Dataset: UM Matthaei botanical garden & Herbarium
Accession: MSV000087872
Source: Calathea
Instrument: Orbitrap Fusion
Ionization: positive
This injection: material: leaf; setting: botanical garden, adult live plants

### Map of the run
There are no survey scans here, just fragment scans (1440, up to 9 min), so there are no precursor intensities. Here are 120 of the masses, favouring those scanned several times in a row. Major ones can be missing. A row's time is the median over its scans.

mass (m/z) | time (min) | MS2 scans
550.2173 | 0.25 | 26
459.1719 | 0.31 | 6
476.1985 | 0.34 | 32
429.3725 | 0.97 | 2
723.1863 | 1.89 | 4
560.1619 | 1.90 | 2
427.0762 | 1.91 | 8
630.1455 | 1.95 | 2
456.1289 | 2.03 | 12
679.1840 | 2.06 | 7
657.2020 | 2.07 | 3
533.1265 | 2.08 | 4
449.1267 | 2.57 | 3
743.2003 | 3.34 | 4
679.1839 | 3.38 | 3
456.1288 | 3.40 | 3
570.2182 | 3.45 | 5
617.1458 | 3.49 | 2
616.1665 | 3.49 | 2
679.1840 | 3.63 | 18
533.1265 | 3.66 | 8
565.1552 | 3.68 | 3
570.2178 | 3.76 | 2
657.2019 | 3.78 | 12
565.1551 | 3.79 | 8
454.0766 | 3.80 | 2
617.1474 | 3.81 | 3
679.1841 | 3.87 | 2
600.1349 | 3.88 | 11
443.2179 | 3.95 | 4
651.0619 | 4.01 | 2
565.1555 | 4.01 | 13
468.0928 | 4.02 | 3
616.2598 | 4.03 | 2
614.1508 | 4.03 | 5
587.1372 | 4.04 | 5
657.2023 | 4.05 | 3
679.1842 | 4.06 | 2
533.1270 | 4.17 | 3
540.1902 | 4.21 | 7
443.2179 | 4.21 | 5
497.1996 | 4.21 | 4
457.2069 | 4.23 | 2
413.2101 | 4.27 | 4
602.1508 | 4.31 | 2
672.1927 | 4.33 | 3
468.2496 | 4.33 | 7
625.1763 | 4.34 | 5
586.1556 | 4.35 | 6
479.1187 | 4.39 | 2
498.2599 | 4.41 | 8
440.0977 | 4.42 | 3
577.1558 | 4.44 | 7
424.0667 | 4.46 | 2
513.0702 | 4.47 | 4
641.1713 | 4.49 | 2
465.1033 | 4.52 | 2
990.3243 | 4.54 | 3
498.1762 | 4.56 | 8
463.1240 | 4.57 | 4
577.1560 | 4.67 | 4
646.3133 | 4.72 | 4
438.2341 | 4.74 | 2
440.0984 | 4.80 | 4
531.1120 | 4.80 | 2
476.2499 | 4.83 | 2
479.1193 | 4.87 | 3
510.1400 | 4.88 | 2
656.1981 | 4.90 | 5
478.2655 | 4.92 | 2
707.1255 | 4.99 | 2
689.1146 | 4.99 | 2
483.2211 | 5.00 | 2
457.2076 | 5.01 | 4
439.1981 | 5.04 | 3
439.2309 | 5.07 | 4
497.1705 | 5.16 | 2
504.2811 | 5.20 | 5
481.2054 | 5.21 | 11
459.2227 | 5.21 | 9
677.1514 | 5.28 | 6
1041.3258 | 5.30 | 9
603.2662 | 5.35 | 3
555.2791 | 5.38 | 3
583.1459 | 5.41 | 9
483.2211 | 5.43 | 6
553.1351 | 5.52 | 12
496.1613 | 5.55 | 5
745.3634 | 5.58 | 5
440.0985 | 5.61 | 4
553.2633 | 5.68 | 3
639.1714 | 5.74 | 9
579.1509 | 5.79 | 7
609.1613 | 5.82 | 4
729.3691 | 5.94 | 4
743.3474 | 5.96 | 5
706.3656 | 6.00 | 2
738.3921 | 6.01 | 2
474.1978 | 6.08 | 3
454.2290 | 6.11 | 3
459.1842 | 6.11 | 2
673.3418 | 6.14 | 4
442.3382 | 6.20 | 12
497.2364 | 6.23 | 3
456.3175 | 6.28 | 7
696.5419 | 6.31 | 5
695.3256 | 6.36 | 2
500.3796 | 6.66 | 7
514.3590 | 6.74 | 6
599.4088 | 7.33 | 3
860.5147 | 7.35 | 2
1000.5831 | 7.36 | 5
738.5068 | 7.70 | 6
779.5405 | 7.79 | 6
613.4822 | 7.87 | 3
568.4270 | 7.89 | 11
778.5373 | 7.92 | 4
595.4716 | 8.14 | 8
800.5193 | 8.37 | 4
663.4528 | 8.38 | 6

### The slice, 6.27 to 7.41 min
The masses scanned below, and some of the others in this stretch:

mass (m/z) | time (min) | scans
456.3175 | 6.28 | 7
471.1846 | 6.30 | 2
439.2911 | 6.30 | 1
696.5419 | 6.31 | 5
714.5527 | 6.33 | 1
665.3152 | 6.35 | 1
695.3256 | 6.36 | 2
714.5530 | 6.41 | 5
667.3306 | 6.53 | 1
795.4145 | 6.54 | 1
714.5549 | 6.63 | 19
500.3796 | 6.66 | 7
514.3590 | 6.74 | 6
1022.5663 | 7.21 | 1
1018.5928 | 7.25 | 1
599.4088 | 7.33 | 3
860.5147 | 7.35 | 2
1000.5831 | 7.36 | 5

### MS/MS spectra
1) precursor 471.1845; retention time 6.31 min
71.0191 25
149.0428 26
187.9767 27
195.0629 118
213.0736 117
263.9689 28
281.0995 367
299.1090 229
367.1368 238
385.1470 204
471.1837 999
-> Likely CC(O)CC(=O)OC(C)CC(=O)OC(C)CC(=O)OC(C)CC(=O)OC(C)CC(=O)O (C20H32O11, [M+Na]+).
Assigned peaks: 195.0629: C8H12NaO4+ | 213.0736: C8H14NaO5+ | 281.0995: C12H18NaO6+ | 299.1090: C12H20NaO7+ | 367.1368: C16H24NaO8+ | 385.1470: C16H26NaO9+ loss of C4H6O2 | 471.1837: C20H32NaO11+ precursor
Chance of each structure for C20H32O11 [M+Na]+: CC(O)CC(=O)OC(C)CC(=O)OC(C)CC(=O)OC(C)CC(=O)OC(C)CC(=O)O (78%) | something else (22%)

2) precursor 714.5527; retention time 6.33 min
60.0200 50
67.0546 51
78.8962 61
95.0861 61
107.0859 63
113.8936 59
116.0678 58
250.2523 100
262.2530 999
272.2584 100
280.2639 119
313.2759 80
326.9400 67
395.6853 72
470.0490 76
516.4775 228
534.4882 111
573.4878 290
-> A weak lead: HexCer 34:2;O3, C40H75NO9, [M+H]+.
Assigned peaks: 67.0546: C5H7+ | 95.0861: C7H11+ | 107.0859: C8H11+ | 250.2523: C17H32N+ | 262.2530: C18H32N+ | 272.2584: C16H34NO2+ | 280.2639: C18H34NO+ | 313.2759: C19H37O3+ | 516.4775: C34H62NO2+ | 534.4882: C34H64NO3+ | 573.4878: C37H65O4+

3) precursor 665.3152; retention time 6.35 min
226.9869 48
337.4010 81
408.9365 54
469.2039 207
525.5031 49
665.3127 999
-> Composition C32H50NaO13+; not identified further. This scan alone may not settle the call.

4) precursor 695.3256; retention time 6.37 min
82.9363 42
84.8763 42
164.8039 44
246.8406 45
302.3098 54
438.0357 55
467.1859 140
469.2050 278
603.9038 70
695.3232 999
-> Ion formula probably C33H52NaO14+. This ion alone may not settle the call.

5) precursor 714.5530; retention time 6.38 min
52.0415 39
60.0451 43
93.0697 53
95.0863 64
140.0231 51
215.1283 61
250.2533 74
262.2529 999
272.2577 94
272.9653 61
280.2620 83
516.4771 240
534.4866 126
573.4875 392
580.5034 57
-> A weak lead: HexCer 34:2;O3, C40H75NO9, [M+H]+.
Assigned peaks: 60.0451: C2H6NO+ | 93.0697: C7H9+ | 95.0863: C7H11+ | 215.1283: C11H19O4+ | 250.2533: C17H32N+ | 262.2529: C18H32N+ | 272.2577: C16H34NO2+ | 516.4771: C34H62NO2+ | 534.4866: C34H64NO3+ | 573.4875: C37H65O4+

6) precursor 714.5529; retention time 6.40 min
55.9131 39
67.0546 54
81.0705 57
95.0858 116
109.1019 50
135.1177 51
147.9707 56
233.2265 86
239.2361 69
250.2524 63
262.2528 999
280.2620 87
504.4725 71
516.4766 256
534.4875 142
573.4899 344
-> A weak lead: HexCer 34:2;O3, C40H75NO9, [M+H]+.
Assigned peaks: 67.0546: C5H7+ | 81.0705: C6H9+ | 95.0858: C7H11+ | 109.1019: C8H13+ | 135.1177: C10H15+ | 233.2265: C17H29+ | 239.2361: C16H31O+ | 250.2524: C17H32N+ | 262.2528: C18H32N+ | 516.4766: C34H62NO2+ | 534.4875: C34H64NO3+ | 573.4899: C37H65O4+

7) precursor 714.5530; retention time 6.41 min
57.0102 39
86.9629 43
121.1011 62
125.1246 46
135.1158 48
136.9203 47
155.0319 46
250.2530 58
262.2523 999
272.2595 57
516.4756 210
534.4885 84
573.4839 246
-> A weak lead: HexCer 34:2;O3, C40H75NO9, [M+H]+.
Assigned peaks: 121.1011: C9H13+ | 250.2530: C17H32N+ | 262.2523: C18H32N+ | 272.2595: C16H34NO2+ | 534.4885: C34H64NO3+

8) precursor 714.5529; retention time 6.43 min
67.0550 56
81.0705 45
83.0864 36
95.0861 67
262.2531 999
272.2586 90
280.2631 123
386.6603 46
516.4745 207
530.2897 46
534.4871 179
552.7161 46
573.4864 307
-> A weak lead: HexCer 34:2;O3, C40H75NO9, [M+H]+.
Assigned peaks: 67.0550: C5H7+ | 81.0705: C6H9+ | 95.0861: C7H11+ | 262.2531: C18H32N+ | 272.2586: C16H34NO2+ | 280.2631: C18H34NO+ | 534.4871: C34H64NO3+ | 573.4864: C37H65O4+

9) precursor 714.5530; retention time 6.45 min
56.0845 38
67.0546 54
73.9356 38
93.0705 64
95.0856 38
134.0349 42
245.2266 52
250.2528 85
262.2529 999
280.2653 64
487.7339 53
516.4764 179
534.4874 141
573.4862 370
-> A weak lead: HexCer 34:2;O3, C40H75NO9, [M+H]+.
Assigned peaks: 67.0546: C5H7+ | 93.0705: C7H9+ | 245.2266: C18H29+ | 250.2528: C17H32N+ | 262.2529: C18H32N+ | 280.2653: C18H34NO+ | 516.4764: C34H62NO2+ | 534.4874: C34H64NO3+ | 573.4862: C37H65O4+

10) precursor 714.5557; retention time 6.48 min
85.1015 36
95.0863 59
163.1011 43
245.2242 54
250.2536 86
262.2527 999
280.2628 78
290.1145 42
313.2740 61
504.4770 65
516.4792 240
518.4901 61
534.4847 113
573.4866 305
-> A weak lead: HexCer 34:2;O3, C40H75NO9, [M+H]+.
Assigned peaks: 95.0863: C7H11+ | 250.2536: C17H32N+ | 262.2527: C18H32N+ | 280.2628: C18H34NO+ | 313.2740: C19H37O3+ | 504.4770: C33H62NO2+ | 516.4792: C34H62NO2+ | 573.4866: C37H65O4+

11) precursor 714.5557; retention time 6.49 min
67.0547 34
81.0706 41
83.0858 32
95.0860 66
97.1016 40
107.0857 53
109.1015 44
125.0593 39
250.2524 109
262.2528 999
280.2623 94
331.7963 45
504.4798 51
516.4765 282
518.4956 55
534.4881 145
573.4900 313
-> A weak lead: HexCer 34:2;O3, C40H75NO9, [M+H]+.
Assigned peaks: 81.0706: C6H9+ | 95.0860: C7H11+ | 97.1016: C7H13+ | 107.0857: C8H11+ | 109.1015: C8H13+ | 250.2524: C17H32N+ | 262.2528: C18H32N+ | 280.2623: C18H34NO+ | 504.4798: C33H62NO2+ | 516.4765: C34H62NO2+ | 518.4956: C34H64NO2+ | 534.4881: C34H64NO3+ | 573.4900: C37H65O4+

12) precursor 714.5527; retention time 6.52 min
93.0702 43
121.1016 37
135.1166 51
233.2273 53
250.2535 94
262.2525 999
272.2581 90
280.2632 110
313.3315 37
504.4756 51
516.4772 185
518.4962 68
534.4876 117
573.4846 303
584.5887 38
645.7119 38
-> A weak lead: HexCer 34:2;O3, C40H75NO9, [M+H]+.
Assigned peaks: 93.0702: C7H9+ | 135.1166: C10H15+ | 233.2273: C17H29+ | 250.2535: C17H32N+ | 262.2525: C18H32N+ | 272.2581: C16H34NO2+ | 280.2632: C18H34NO+ | 504.4756: C33H62NO2+ | 516.4772: C34H62NO2+ | 518.4962: C34H64NO2+ | 534.4876: C34H64NO3+

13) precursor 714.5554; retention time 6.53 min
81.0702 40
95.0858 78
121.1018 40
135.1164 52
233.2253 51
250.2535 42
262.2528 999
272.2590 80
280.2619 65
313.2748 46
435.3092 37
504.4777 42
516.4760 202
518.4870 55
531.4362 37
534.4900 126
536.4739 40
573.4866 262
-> A weak lead: HexCer 34:2;O3, C40H75NO9, [M+H]+.
Assigned peaks: 95.0858: C7H11+ | 135.1164: C10H15+ | 233.2253: C17H29+ | 250.2535: C17H32N+ | 262.2528: C18H32N+ | 272.2590: C16H34NO2+ | 313.2748: C19H37O3+ | 504.4777: C33H62NO2+ | 534.4900: C34H64NO3+ | 573.4866: C37H65O4+

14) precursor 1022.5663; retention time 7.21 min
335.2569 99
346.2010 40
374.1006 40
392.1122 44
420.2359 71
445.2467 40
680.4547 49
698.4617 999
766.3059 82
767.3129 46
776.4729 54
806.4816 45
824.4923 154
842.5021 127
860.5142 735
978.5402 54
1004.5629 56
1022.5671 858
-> Ion formula probably C53H84NO18+. This ion alone may not settle the call.
Assigned peaks: 335.2569: C21H35O3+ | 392.1122: C22H18NO6+ | 698.4617: C41H64NO8+ | 767.3129: C37H51O17+ | 860.5142: C47H74NO13+ | 978.5402: C51H80NO17+ loss of C2H4O | 1004.5629: C53H82NO17+ loss of H2O | 1022.5671: C53H84NO18+ precursor

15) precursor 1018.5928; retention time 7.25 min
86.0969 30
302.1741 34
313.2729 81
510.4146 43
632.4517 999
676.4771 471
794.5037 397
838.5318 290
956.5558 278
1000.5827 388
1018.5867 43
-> Mass differences fit H2O to 1000.5827, C6H12O6 to 838.5318.

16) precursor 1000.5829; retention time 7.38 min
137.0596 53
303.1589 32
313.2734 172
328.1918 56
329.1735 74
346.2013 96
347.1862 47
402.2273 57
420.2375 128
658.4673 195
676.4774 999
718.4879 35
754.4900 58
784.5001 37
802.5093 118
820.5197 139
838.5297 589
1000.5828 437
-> Ion formula probably C51H86NO18+. This ion alone may not settle the call.
Assigned peaks: 137.0596: C8H9O2+ | 313.2734: C19H37O3+ | 328.1918: C20H26NO3+ | 329.1735: C20H25O4+ | 346.2013: C20H28NO4+ | 347.1862: C20H27O5+ | 402.2273: C23H32NO5+ | 420.2375: C23H34NO6+ | 658.4673: C39H64NO7+ | 676.4774: C39H66NO8+ | 802.5093: C45H72NO11+ | 820.5197: C45H74NO12+ | 838.5297: C45H76NO13+ | 1000.5828: C51H86NO18+ precursor

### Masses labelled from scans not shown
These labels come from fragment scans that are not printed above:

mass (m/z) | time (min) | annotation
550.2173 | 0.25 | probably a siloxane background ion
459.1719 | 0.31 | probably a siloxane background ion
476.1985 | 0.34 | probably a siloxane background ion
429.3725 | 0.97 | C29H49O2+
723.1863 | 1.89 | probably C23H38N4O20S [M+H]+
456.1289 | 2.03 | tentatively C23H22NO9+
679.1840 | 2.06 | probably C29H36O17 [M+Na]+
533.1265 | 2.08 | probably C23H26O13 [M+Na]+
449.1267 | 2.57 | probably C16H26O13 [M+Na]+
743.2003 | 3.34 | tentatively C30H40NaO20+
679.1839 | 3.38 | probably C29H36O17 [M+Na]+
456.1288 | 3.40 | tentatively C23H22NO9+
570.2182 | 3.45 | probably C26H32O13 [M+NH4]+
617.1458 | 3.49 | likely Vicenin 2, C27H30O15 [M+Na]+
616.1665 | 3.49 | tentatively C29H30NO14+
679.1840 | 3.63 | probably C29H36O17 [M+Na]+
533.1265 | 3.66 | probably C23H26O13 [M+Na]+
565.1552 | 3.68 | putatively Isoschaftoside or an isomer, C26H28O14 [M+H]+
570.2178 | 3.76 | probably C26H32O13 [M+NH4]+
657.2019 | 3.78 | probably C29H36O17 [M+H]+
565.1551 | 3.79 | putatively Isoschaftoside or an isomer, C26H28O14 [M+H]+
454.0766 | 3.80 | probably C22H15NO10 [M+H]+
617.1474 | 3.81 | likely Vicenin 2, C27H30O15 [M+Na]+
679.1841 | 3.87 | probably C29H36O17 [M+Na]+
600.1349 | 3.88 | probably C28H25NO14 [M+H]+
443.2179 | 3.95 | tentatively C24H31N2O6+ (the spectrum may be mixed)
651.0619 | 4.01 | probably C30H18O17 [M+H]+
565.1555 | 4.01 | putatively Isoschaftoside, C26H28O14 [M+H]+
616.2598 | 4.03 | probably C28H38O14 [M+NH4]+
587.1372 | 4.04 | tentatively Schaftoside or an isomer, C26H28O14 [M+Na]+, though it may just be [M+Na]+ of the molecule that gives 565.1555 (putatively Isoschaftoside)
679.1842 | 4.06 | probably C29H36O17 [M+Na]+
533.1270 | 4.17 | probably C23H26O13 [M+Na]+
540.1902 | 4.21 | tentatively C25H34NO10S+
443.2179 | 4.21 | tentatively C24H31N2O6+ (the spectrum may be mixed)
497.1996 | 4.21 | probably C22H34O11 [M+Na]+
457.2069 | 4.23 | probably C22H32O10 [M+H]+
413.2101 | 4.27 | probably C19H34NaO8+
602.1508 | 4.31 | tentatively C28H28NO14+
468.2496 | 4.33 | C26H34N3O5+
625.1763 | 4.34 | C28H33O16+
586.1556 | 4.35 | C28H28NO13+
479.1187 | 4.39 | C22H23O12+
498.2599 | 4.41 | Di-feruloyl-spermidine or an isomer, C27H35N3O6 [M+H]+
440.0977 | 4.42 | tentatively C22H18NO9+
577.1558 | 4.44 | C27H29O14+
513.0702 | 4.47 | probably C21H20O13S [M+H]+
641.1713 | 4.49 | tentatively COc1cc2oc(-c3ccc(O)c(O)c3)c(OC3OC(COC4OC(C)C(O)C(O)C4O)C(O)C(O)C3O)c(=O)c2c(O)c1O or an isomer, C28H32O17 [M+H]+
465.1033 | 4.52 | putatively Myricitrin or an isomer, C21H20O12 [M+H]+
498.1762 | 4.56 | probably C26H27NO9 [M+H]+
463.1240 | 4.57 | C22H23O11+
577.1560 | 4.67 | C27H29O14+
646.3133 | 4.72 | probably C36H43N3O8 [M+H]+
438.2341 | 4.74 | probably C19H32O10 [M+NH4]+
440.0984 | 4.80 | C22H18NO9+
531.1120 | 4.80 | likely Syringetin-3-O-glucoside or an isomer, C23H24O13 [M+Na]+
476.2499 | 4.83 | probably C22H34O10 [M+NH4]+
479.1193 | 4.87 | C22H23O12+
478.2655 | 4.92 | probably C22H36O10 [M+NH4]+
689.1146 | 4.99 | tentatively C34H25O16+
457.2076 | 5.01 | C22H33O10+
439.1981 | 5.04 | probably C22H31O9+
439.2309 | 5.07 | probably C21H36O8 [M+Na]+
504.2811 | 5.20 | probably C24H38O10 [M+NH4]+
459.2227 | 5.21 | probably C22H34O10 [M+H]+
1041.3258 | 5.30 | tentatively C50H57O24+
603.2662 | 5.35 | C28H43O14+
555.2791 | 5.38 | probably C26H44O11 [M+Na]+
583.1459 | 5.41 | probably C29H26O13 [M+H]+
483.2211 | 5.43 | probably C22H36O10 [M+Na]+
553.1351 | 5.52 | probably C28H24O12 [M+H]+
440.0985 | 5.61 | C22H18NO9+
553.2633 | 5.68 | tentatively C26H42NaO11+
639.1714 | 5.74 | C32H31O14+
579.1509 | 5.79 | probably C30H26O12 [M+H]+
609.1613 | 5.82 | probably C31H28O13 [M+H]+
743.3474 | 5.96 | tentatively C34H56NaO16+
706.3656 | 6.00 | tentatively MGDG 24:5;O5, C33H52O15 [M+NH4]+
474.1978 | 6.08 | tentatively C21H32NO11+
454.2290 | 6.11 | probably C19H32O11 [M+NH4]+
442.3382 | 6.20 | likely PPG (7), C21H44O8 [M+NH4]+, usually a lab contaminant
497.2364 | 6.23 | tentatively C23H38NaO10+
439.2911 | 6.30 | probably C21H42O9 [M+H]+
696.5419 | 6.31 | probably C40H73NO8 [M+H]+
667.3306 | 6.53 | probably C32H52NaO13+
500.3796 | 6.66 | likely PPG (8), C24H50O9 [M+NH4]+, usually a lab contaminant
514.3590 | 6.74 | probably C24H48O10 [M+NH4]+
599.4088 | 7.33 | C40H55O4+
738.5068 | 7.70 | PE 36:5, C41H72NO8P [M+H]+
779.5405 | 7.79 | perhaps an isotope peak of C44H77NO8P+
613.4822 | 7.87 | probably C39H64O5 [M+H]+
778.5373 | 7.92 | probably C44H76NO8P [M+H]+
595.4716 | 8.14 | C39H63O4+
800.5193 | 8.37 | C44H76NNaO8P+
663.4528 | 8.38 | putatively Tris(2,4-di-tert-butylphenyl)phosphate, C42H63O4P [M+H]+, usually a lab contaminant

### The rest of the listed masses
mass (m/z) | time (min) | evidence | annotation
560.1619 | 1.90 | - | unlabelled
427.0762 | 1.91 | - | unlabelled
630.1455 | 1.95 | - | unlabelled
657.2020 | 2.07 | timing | probably [M+H]+ of the molecule that gives 679.1840 (C29H36O17)
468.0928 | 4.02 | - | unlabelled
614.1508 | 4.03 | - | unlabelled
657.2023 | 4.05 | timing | probably [M+H]+ of the molecule that gives 679.1842 (C29H36O17)
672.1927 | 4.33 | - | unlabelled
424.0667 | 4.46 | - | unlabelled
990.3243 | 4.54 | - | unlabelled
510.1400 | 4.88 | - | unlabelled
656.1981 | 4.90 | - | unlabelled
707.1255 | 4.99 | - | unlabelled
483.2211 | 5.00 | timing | probably [M+Na]+ of the molecule that gives 478.2655 (C22H36O10)
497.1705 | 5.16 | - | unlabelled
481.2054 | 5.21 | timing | probably [M+Na]+ of the molecule that gives 459.2227 (C22H34O10)
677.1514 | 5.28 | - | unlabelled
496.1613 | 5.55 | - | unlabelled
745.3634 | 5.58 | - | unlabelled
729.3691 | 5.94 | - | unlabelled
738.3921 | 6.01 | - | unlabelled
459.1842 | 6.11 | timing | probably [M+Na]+ of the molecule that gives 454.2290 (C19H32O11)
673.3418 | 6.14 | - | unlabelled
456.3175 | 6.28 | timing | probably [M+NH4]+ of the molecule that gives 439.2911 (C21H42O9)
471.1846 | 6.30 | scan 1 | likely CC(O)CC(=O)OC(C)CC(=O)OC(C)CC(=O)OC(C)CC(=O)OC(C)CC(=O)O, C20H32O11 [M+Na]+
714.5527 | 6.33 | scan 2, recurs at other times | tentatively HexCer 34:2;O3, C40H75NO9 [M+H]+ (perhaps background, or a peak's tail)
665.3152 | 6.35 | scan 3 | probably C32H50NaO13+
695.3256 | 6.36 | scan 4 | tentatively C33H52NaO14+
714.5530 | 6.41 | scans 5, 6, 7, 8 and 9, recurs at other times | tentatively HexCer 34:2;O3, C40H75NO9 [M+H]+ (perhaps background, or a peak's tail)
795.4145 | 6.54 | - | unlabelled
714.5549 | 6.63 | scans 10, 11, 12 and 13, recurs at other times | tentatively HexCer 34:2;O3, C40H75NO9 [M+H]+ (perhaps background, or a peak's tail)
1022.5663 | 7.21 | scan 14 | tentatively C53H84NO18+
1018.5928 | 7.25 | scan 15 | unlabelled
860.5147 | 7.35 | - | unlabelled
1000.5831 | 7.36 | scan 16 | tentatively C51H86NO18+
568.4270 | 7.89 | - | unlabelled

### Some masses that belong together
- At 2.06 min, 2 masses probably come from one molecule, C29H36O17: 679.1840 [M+Na]+ and 657.2020 [M+H]+.
- At 4.06 min, 2 masses probably come from one molecule, C29H36O17: 679.1842 [M+Na]+ and 657.2023 [M+H]+.
- At 4.92 min, 2 masses probably come from one molecule, C22H36O10: 478.2655 [M+NH4]+ and 483.2211 [M+Na]+.
- At 5.21 min, 2 masses probably come from one molecule, C22H34O10: 459.2227 [M+H]+ and 481.2054 [M+Na]+.
- At 6.11 min, 2 masses probably come from one molecule, C19H32O11: 454.2290 [M+NH4]+ and 459.1842 [M+Na]+.
- At 6.30 min, 2 masses probably come from one molecule, C21H42O9: 439.2911 [M+H]+ and 456.3175 [M+NH4]+.